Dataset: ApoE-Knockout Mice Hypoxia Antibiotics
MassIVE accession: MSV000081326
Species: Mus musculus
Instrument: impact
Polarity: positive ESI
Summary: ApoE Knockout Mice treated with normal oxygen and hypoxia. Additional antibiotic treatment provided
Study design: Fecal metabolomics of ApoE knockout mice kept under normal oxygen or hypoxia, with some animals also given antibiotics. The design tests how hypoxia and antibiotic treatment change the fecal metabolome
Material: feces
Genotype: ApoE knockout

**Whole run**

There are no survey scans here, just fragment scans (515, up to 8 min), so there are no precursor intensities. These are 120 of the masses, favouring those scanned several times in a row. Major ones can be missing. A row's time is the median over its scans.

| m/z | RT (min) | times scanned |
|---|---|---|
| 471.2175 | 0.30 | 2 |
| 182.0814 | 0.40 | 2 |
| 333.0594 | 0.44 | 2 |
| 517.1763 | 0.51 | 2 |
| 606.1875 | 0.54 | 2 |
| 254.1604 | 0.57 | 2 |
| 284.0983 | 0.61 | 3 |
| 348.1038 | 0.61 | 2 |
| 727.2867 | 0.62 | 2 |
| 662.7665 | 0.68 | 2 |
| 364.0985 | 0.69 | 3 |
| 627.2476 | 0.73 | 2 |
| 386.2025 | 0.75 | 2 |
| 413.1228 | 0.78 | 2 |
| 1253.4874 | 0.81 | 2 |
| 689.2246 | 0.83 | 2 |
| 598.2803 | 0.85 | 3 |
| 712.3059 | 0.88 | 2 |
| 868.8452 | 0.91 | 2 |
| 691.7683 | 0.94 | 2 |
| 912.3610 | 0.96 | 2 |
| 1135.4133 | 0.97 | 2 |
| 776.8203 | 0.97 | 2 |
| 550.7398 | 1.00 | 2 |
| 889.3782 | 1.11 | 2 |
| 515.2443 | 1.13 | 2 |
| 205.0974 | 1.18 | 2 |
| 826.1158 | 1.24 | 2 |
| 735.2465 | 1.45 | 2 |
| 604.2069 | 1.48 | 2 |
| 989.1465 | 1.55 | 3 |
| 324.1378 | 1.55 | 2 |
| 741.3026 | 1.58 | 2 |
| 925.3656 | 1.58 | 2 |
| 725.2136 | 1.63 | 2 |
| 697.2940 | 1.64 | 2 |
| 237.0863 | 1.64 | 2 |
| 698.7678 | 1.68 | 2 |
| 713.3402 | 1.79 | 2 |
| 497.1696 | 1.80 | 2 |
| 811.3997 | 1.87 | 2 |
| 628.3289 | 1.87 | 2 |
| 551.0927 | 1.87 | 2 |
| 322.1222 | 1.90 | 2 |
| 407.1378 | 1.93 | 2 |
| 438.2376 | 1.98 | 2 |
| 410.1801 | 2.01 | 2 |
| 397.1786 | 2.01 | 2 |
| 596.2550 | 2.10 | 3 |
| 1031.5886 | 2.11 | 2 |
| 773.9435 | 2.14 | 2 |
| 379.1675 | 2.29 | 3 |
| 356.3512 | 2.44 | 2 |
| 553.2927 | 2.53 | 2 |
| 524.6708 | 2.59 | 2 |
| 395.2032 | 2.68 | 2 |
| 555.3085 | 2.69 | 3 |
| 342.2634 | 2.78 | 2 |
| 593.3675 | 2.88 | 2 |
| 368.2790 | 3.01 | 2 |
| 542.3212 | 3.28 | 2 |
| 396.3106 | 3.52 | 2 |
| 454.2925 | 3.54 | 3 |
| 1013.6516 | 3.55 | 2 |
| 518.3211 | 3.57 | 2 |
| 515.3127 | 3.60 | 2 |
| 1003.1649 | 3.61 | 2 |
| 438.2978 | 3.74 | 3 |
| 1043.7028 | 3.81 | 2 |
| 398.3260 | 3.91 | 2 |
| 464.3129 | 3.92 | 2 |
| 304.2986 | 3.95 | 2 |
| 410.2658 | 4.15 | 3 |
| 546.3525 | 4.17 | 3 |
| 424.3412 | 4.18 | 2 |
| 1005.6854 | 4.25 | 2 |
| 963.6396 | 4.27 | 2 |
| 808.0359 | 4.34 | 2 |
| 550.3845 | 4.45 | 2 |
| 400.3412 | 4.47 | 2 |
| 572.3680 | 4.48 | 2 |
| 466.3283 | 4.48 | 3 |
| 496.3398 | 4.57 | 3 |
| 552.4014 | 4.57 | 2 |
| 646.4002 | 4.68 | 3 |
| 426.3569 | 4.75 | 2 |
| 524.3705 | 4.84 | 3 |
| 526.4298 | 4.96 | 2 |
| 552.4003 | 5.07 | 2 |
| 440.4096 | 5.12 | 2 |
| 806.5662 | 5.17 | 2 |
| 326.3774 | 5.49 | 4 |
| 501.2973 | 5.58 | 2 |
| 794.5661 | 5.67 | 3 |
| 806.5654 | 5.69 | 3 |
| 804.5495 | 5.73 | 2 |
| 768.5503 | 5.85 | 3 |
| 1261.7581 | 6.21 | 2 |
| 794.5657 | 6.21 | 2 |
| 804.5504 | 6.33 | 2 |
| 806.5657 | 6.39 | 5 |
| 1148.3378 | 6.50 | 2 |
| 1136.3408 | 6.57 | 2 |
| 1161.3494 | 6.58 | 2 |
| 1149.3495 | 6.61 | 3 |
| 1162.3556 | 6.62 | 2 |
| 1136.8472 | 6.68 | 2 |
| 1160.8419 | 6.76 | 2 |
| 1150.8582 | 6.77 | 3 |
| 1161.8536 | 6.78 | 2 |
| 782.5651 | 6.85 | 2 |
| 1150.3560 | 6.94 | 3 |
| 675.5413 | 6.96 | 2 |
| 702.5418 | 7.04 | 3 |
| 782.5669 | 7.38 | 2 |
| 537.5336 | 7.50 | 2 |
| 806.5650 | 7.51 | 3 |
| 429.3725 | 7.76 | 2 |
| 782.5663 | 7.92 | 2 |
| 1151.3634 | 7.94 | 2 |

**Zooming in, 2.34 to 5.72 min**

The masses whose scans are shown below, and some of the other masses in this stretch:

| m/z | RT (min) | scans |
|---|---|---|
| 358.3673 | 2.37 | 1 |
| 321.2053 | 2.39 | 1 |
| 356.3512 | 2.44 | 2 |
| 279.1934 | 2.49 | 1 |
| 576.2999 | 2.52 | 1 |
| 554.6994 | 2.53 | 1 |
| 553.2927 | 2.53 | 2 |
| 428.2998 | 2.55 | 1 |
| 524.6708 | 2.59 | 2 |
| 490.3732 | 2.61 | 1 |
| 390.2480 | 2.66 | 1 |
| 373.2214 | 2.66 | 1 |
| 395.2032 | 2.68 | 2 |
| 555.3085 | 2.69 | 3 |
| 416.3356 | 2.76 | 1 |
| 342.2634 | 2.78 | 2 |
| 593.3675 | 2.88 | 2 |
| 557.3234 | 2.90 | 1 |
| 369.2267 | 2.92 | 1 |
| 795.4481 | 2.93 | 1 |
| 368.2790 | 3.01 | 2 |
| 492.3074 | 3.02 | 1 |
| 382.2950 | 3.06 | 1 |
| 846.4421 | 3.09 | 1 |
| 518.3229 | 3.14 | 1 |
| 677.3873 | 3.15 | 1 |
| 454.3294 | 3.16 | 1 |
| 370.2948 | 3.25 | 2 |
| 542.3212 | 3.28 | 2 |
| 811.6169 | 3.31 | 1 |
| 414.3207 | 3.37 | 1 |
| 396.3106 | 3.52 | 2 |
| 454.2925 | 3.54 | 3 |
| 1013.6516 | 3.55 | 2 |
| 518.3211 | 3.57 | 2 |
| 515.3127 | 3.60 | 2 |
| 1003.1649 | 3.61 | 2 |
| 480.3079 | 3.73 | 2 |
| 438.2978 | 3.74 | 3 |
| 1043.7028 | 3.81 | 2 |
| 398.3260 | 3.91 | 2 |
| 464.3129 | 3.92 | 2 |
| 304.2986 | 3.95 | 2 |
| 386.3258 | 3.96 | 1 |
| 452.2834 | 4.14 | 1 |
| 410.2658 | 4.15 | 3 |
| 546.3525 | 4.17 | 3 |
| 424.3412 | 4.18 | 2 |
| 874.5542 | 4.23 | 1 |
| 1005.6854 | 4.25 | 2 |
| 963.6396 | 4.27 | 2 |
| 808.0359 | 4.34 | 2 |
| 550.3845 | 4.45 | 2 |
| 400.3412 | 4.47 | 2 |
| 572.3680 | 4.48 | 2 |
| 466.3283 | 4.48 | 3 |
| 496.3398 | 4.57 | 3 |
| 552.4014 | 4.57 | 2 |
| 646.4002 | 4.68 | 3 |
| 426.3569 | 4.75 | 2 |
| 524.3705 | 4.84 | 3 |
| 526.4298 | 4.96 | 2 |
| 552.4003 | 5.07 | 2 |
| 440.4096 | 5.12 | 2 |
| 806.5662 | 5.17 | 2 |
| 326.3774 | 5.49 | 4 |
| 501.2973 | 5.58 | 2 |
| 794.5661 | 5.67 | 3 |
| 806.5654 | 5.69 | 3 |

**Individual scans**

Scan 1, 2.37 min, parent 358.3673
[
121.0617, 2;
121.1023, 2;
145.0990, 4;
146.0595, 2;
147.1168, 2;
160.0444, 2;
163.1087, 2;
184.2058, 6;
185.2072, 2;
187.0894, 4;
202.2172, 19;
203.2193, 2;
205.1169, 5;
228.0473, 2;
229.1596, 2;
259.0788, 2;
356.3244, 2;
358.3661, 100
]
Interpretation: Tentative composition C22H48NO2+.

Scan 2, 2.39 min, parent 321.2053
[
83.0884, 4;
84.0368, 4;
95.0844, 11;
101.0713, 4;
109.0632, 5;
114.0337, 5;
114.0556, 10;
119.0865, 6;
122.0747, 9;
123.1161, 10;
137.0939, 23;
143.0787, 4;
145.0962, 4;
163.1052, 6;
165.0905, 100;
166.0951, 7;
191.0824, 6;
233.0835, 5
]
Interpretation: [M+H]+ of C19H28O4, probably 5'-Carboxy-alpha-chromanol, Cc1c(C)c2c(c(C)c1O)CCC(C)(CCCC(C)C(=O)O)O2. Confidence 0.78.
Fragment ions: m/z 95.0844 C7H11+; m/z 123.1161 C9H15+; m/z 165.0905 C10H13O2+
Structure candidates for C19H28O4 [M+H]+, most likely first: 5'-Carboxy-alpha-chromanol, Cc1c(C)c2c(c(C)c1O)CCC(C)(CCCC(C)C(=O)O)O2, p=78%; Cc1c(C)c2c(c(C)c1O)CCC(C)(CCC(=O)OC(C)C)O2, p=7%; something else, p=15%

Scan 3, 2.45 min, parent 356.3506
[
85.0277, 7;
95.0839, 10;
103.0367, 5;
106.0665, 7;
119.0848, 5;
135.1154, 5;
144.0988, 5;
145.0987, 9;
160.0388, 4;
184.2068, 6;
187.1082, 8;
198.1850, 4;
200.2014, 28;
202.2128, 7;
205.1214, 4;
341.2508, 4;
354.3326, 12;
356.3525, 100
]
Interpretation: Ion formula C22H46NO2+; adduct and structure open. This scan alone may not settle the call.

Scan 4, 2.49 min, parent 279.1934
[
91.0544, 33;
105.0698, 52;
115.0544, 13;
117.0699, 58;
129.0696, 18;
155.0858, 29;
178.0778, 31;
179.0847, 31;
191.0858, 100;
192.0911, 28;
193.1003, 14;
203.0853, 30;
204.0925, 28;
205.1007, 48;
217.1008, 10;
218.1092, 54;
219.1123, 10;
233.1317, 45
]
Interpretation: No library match. Formula: undetermined.

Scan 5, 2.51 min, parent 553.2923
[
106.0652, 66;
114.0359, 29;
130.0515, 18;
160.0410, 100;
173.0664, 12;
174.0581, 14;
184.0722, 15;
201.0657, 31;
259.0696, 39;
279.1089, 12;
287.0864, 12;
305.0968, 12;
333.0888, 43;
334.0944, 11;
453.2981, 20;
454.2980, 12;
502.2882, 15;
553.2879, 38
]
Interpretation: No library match. Formula: undetermined. By mass alone: 106.0652 C7H8N+.

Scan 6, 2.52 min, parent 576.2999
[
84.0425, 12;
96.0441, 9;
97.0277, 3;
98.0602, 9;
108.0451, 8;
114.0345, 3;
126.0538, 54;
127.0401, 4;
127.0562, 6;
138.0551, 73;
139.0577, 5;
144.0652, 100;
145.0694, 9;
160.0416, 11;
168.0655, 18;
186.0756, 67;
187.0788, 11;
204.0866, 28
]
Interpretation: Tentative composition C27H46NO12+. Confidence 0.75.
Fragment ions: m/z 96.0441 C5H6NO+; m/z 98.0602 C5H8NO+; m/z 108.0451 C6H6NO+; m/z 126.0538 C6H8NO2+; m/z 138.0551 C7H8NO2+; m/z 144.0652 C6H10NO3+; m/z 168.0655 C8H10NO3+; m/z 186.0756 C8H12NO4+; m/z 204.0866 C8H14NO5+

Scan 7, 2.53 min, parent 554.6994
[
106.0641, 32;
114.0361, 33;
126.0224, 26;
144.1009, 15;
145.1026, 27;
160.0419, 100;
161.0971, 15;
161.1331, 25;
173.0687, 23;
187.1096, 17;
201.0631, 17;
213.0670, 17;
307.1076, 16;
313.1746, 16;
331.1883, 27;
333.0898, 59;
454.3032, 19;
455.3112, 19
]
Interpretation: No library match. Formula: undetermined.

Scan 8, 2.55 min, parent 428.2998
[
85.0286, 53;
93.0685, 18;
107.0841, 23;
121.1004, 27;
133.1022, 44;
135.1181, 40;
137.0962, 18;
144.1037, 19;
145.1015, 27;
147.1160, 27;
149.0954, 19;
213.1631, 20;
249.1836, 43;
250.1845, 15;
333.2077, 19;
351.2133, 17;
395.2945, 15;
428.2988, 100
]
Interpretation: A weak lead: CAR 16:2;O2, C23H41NO6, [M+H]+.

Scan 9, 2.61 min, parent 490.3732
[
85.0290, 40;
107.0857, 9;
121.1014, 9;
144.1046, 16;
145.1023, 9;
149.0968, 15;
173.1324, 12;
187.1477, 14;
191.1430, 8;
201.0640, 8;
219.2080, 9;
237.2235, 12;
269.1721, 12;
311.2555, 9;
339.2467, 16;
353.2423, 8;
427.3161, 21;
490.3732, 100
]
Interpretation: Tentative composition C26H52NO7+. This scan alone may not settle the call.

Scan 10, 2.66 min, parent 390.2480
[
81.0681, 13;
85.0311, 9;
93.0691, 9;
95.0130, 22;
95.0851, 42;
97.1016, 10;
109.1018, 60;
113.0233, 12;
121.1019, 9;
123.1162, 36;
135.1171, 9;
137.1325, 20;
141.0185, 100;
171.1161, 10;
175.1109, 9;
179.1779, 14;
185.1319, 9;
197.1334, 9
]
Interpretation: Likely formula C19H32O7 ([M+NH4]+, ion C19H36NO7+). Confidence 0.86.
Fragment ions: m/z 93.0691 C7H9+; m/z 95.0130 C5H3O2+; m/z 95.0851 C7H11+; m/z 97.1016 C7H13+; m/z 109.1018 C8H13+; m/z 113.0233 C5H5O3+; m/z 121.1019 C9H13+; m/z 123.1162 C9H15+; m/z 135.1171 C10H15+; m/z 137.1325 C10H17+; m/z 141.0185 C6H5O4+; m/z 171.1161 C13H15+; m/z 175.1109 C12H15O+; m/z 185.1319 C14H17+

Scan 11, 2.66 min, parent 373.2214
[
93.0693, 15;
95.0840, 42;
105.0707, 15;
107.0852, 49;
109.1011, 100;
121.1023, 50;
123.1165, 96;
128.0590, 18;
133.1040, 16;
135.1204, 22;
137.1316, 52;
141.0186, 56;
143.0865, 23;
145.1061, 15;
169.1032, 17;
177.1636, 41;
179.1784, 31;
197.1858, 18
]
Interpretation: Appears at about the same time as scan 10, and the two masses fit one molecule, C19H32O7, as [M+NH4]+ there and [M+H]+ here. So this ion is probably C19H33O7+.
Fragment ions: m/z 93.0693 C7H9+; m/z 107.0852 C8H11+; m/z 109.1011 C8H13+; m/z 123.1165 C9H15+; m/z 137.1316 C10H17+; m/z 141.0186 C6H5O4+; m/z 177.1636 C13H21+; m/z 179.1784 C13H23+

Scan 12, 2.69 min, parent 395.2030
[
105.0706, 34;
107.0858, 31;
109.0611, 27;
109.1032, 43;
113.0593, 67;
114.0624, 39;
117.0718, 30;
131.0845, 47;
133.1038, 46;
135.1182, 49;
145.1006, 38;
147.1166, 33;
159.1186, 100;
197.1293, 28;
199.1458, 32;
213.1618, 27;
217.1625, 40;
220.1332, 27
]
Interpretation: Appears at about the same time as scan 10, and the two masses fit one molecule, C19H32O7, as [M+NH4]+ there and [M+Na]+ here. So this ion is probably C19H32NaO7+.

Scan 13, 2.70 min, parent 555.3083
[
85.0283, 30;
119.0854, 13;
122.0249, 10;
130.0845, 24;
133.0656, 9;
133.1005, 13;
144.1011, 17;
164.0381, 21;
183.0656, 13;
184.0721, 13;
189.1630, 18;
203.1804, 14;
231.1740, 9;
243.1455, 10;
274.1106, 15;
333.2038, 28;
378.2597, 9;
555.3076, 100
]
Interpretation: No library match. Formula: undetermined. By mass alone: 133.1005 C10H13+, 119.0854 C9H11+, 85.0283 C4H5O2+.

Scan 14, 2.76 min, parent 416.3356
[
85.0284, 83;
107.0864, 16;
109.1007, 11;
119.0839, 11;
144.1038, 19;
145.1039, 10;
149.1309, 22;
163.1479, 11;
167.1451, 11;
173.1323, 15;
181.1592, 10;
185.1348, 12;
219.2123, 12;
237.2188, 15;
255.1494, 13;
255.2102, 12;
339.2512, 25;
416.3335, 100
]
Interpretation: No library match. Formula candidates: C23H46NO5+ 0.22. By mass alone: 173.1323 C13H17+, 163.1479 C12H19+, 109.1007 C8H13+, 85.0284 C4H5O2+.

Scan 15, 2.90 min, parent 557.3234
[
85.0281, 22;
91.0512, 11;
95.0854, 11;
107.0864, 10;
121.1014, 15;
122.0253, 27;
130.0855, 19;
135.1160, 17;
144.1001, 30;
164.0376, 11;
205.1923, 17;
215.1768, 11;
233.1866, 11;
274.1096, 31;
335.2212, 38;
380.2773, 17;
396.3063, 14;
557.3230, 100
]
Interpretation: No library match. Formula: undetermined. By mass alone: 135.1160 C10H15+, 121.1014 C9H13+, 95.0854 C7H11+, 85.0281 C4H5O2+.

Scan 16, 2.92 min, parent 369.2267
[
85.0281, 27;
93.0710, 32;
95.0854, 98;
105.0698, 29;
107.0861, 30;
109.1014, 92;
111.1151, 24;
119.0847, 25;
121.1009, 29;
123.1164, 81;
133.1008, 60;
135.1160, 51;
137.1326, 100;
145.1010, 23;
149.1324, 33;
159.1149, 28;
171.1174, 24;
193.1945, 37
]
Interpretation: Likely formula C20H32O6 ([M+H]+, ion C20H33O6+). This scan alone may not settle the call. Confidence 0.76.
Fragment ions: m/z 85.0281 C4H5O2+; m/z 95.0854 C7H11+; m/z 105.0698 C8H9+; m/z 107.0861 C8H11+; m/z 109.1014 C8H13+; m/z 119.0847 C9H11+; m/z 121.1009 C9H13+; m/z 123.1164 C9H15+; m/z 133.1008 C10H13+; m/z 135.1160 C10H15+; m/z 137.1326 C10H17+; m/z 145.1010 C11H13+; m/z 149.1324 C11H17+; m/z 193.1945 C14H25+

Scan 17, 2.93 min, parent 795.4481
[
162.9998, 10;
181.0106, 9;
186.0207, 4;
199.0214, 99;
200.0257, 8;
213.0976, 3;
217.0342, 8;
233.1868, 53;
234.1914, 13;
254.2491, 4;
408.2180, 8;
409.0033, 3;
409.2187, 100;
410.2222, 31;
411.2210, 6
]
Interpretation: Tentative composition C40H68NaO14+. Confidence 0.84.
Fragment ions: m/z 162.9998 C6H4NaO4+; m/z 181.0106 C6H6NaO5+; m/z 199.0214 C6H8NaO6+; m/z 217.0342 C8H9O7+; m/z 233.1868 C14H26NaO+; m/z 409.2187 C20H34NaO7+

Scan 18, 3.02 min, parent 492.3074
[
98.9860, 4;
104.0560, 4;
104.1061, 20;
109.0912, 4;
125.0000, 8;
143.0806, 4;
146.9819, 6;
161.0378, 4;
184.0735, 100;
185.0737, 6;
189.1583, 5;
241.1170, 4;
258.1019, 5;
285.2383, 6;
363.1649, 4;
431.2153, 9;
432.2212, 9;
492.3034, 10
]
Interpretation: Likely the lipid LPC 16:2 (C24H46NO7P, [M+H]+). Confidence 0.75.
Fragment ions: m/z 104.1061 C5H14NO+; m/z 125.0000 C2H6O4P+; m/z 184.0735 C5H15NO4P+; m/z 492.3034 precursor

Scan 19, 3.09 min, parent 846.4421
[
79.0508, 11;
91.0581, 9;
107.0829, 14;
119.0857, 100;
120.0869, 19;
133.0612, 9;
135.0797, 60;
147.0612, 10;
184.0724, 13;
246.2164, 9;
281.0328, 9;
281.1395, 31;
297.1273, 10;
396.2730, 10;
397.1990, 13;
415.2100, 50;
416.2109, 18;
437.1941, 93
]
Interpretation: Tentative composition C48H64NO12+. Another ion of the same compound would help confirm this. Confidence 0.72.
Fragment ions: m/z 119.0857 C9H11+; m/z 135.0797 C9H11O+; m/z 281.1395 C18H19NO2+•; m/z 297.1273 C22H17O+; m/z 396.2730 C22H38NO5+; m/z 397.1990 C24H29O5+; m/z 415.2100 C24H31O6+; m/z 437.1941 C26H29O6+

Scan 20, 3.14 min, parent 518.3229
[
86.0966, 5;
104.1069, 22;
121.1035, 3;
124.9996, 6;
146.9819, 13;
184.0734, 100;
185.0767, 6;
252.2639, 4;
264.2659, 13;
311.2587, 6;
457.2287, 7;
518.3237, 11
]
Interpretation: A weak lead: LPC 18:3, C26H48NO7P, [M+H]+. Confidence 0.68.
Fragment ions: m/z 86.0966 C5H12N+; m/z 104.1069 C5H14NO+; m/z 124.9996 C2H6O4P+; m/z 184.0734 C5H15NO4P+; m/z 518.3237 precursor

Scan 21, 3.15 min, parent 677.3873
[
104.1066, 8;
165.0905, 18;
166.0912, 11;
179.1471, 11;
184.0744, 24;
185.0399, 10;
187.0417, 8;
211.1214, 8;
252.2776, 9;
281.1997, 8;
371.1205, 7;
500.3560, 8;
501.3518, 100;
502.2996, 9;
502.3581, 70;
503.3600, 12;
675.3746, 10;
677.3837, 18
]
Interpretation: Tentative composition C35H58NaO11+. Another ion of the same compound would help confirm this.

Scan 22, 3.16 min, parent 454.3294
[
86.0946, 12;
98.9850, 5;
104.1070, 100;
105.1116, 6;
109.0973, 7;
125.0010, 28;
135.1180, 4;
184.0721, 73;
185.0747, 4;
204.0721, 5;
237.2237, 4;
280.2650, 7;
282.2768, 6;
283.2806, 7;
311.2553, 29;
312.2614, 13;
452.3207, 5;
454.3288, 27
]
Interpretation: Likely the lipid LPC O-14:0 (C22H48NO6P, [M+H]+). This scan alone may not settle the call. Confidence 0.72.
Fragment ions: m/z 104.1070 C5H14NO+; m/z 184.0721 C5H15NO4P+; m/z 454.3288 precursor

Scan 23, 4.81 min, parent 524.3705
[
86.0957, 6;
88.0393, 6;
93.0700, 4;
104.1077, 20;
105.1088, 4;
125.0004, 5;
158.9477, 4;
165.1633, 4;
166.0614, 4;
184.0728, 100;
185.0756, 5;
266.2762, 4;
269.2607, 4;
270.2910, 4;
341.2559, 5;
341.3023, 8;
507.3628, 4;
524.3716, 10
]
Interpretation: LPC 18:0, C26H54NO7P, [M+H]+; lysophosphatidylcholine by its class-specific fragments.
Fragment ions: m/z 86.0957 C5H12N+; m/z 88.0393 C3H6NO2+; m/z 93.0700 C7H9+; m/z 104.1077 C5H14NO+; m/z 125.0004 C2H6O4P+; m/z 165.1633 C12H21+; m/z 184.0728 C5H15NO4P+; m/z 524.3716 precursor

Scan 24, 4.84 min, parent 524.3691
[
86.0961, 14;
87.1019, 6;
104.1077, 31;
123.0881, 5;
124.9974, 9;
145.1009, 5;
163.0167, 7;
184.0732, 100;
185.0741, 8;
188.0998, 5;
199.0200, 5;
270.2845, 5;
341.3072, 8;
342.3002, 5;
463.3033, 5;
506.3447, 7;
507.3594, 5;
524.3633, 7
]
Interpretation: Level 3: LPC 18:0 | C26H54NO7P | [M+H]+. The spectrum gives chain length, not branching or attachment site.
Fragment ions: m/z 86.0961 C5H12N+; m/z 104.1077 C5H14NO+; m/z 145.1009 C11H13+; m/z 184.0732 C5H15NO4P+; m/z 342.3002 C20H40NO3+

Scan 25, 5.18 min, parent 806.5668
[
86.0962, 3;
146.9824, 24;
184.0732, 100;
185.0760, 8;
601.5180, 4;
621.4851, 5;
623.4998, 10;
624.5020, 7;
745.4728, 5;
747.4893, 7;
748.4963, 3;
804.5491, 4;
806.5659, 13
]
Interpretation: Likely formula C46H80NO8P ([M+H]+, ion C46H81NO8P+). Confidence 0.93.
Fragment ions: m/z 184.0732 C5H15NO4P+; m/z 601.5180 C39H69O4+; m/z 806.5659 precursor

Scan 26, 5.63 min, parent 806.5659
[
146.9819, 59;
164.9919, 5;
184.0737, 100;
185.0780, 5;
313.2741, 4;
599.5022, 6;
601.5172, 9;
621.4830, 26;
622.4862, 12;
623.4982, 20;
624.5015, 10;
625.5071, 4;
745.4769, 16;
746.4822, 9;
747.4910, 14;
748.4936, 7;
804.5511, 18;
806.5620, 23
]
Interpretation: Likely formula C46H80NO8P ([M+H]+, ion C46H81NO8P+). Confidence 0.91. Class: Glycerophospholipids.
Fragment ions: m/z 184.0737 C5H15NO4P+; m/z 313.2741 C19H37O3+; m/z 599.5022 C39H67O4+; m/z 601.5172 C39H69O4+; m/z 621.4830 C34H70O7P+; m/z 623.4982 C34H72O7P+; m/z 806.5620 precursor

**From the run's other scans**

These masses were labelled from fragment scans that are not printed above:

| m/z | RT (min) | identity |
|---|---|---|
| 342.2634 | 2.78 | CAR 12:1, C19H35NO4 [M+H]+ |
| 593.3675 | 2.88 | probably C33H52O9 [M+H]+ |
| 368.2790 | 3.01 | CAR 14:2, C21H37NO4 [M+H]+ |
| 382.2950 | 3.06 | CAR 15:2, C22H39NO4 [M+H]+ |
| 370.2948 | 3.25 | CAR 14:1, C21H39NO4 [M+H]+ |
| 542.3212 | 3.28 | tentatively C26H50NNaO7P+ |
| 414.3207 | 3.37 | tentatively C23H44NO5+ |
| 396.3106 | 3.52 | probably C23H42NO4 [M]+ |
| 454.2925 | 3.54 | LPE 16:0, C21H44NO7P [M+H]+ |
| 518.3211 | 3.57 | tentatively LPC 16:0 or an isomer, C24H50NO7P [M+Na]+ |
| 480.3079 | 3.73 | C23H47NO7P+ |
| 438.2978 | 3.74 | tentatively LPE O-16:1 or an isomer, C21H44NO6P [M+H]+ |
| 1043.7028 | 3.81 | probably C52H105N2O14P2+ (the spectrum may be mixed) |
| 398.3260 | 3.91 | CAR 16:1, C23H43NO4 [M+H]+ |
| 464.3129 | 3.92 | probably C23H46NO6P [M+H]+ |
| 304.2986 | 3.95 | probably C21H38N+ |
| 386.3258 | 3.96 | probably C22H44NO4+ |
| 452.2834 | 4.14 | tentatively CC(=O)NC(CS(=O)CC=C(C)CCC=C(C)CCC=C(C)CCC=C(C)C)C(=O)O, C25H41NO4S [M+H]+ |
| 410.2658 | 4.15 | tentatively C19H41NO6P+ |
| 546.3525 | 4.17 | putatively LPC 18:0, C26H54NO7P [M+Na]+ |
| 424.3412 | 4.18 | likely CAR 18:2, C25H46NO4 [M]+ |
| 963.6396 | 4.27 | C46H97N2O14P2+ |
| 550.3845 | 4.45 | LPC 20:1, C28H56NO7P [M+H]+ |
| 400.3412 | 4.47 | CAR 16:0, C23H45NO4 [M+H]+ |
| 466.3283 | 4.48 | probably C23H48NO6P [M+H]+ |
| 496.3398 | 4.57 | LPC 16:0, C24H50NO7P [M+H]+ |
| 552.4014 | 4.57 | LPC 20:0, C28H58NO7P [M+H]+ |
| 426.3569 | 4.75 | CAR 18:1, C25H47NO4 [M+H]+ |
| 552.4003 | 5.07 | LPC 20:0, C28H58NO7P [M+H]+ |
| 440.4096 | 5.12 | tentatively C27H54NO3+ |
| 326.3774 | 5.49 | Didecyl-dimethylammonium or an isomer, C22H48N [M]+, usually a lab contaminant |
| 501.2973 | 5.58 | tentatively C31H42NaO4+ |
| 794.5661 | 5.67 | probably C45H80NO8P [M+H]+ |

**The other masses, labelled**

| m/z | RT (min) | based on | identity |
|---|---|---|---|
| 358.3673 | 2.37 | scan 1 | tentatively C22H48NO2+ |
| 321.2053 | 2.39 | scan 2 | likely 5'-Carboxy-alpha-chromanol, C19H28O4 [M+H]+ |
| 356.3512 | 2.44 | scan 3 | probably C22H46NO2+ |
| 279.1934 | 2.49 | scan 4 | unknown |
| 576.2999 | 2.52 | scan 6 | tentatively C27H46NO12+ |
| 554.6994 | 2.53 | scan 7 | unknown |
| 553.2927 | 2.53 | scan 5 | unknown |
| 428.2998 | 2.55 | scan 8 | tentatively CAR 16:2;O2, C23H41NO6 [M+H]+ |
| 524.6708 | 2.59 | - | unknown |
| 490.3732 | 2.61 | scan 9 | tentatively C26H52NO7+ |
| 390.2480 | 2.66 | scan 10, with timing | probably [M+NH4]+ of the molecule that gives 373.2214 (C19H32O7) |
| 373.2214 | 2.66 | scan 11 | probably C19H32O7 [M+H]+ |
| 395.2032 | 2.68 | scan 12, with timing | probably [M+Na]+ of the molecule that gives 373.2214 (C19H32O7) |
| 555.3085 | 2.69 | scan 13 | unknown |
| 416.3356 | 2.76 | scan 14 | unknown |
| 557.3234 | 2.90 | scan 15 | unknown |
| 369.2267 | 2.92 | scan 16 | probably C20H32O6 [M+H]+ |
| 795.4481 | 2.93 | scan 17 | tentatively C40H68NaO14+ |
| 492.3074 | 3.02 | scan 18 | likely LPC 16:2, C24H46NO7P [M+H]+ |
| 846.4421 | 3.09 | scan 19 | tentatively C48H64NO12+ |
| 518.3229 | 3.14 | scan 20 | tentatively LPC 18:3, C26H48NO7P [M+H]+ |
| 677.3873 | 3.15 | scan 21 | tentatively C35H58NaO11+ |
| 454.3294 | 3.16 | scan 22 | likely LPC O-14:0, C22H48NO6P [M+H]+ |
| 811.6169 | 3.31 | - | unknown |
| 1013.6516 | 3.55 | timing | probably [2M+Na]+ of the molecule that gives 518.3211 (tentatively LPC 16:0 or an isomer) |
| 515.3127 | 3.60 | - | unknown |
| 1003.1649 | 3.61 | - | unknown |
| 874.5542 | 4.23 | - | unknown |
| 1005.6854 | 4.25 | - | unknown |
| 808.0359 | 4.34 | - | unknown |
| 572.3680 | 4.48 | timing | probably [M+Na]+ of the molecule that gives 550.3845 (LPC 20:1) |
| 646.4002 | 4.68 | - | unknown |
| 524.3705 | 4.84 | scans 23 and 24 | LPC 18:0, C26H54NO7P [M+H]+ |
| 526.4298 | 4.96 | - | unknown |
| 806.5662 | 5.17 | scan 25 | probably C46H80NO8P [M+H]+ |
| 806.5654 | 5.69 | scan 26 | probably C46H80NO8P [M+H]+ |

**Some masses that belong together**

- At 2.66 min, 3 masses probably come from one molecule, C19H32O7: 373.2214 [M+H]+, 395.2032 [M+Na]+ and 390.2480 [M+NH4]+.
- At 3.57 min, 2 masses probably come from one molecule, tentatively LPC 16:0 or an isomer (C24H50NO7P): 518.3211 [M+Na]+ and 1013.6516 [2M+Na]+.
- At 4.45 min, 2 masses probably come from one molecule, LPC 20:1 (C28H56NO7P): 550.3845 [M+H]+ and 572.3680 [M+Na]+.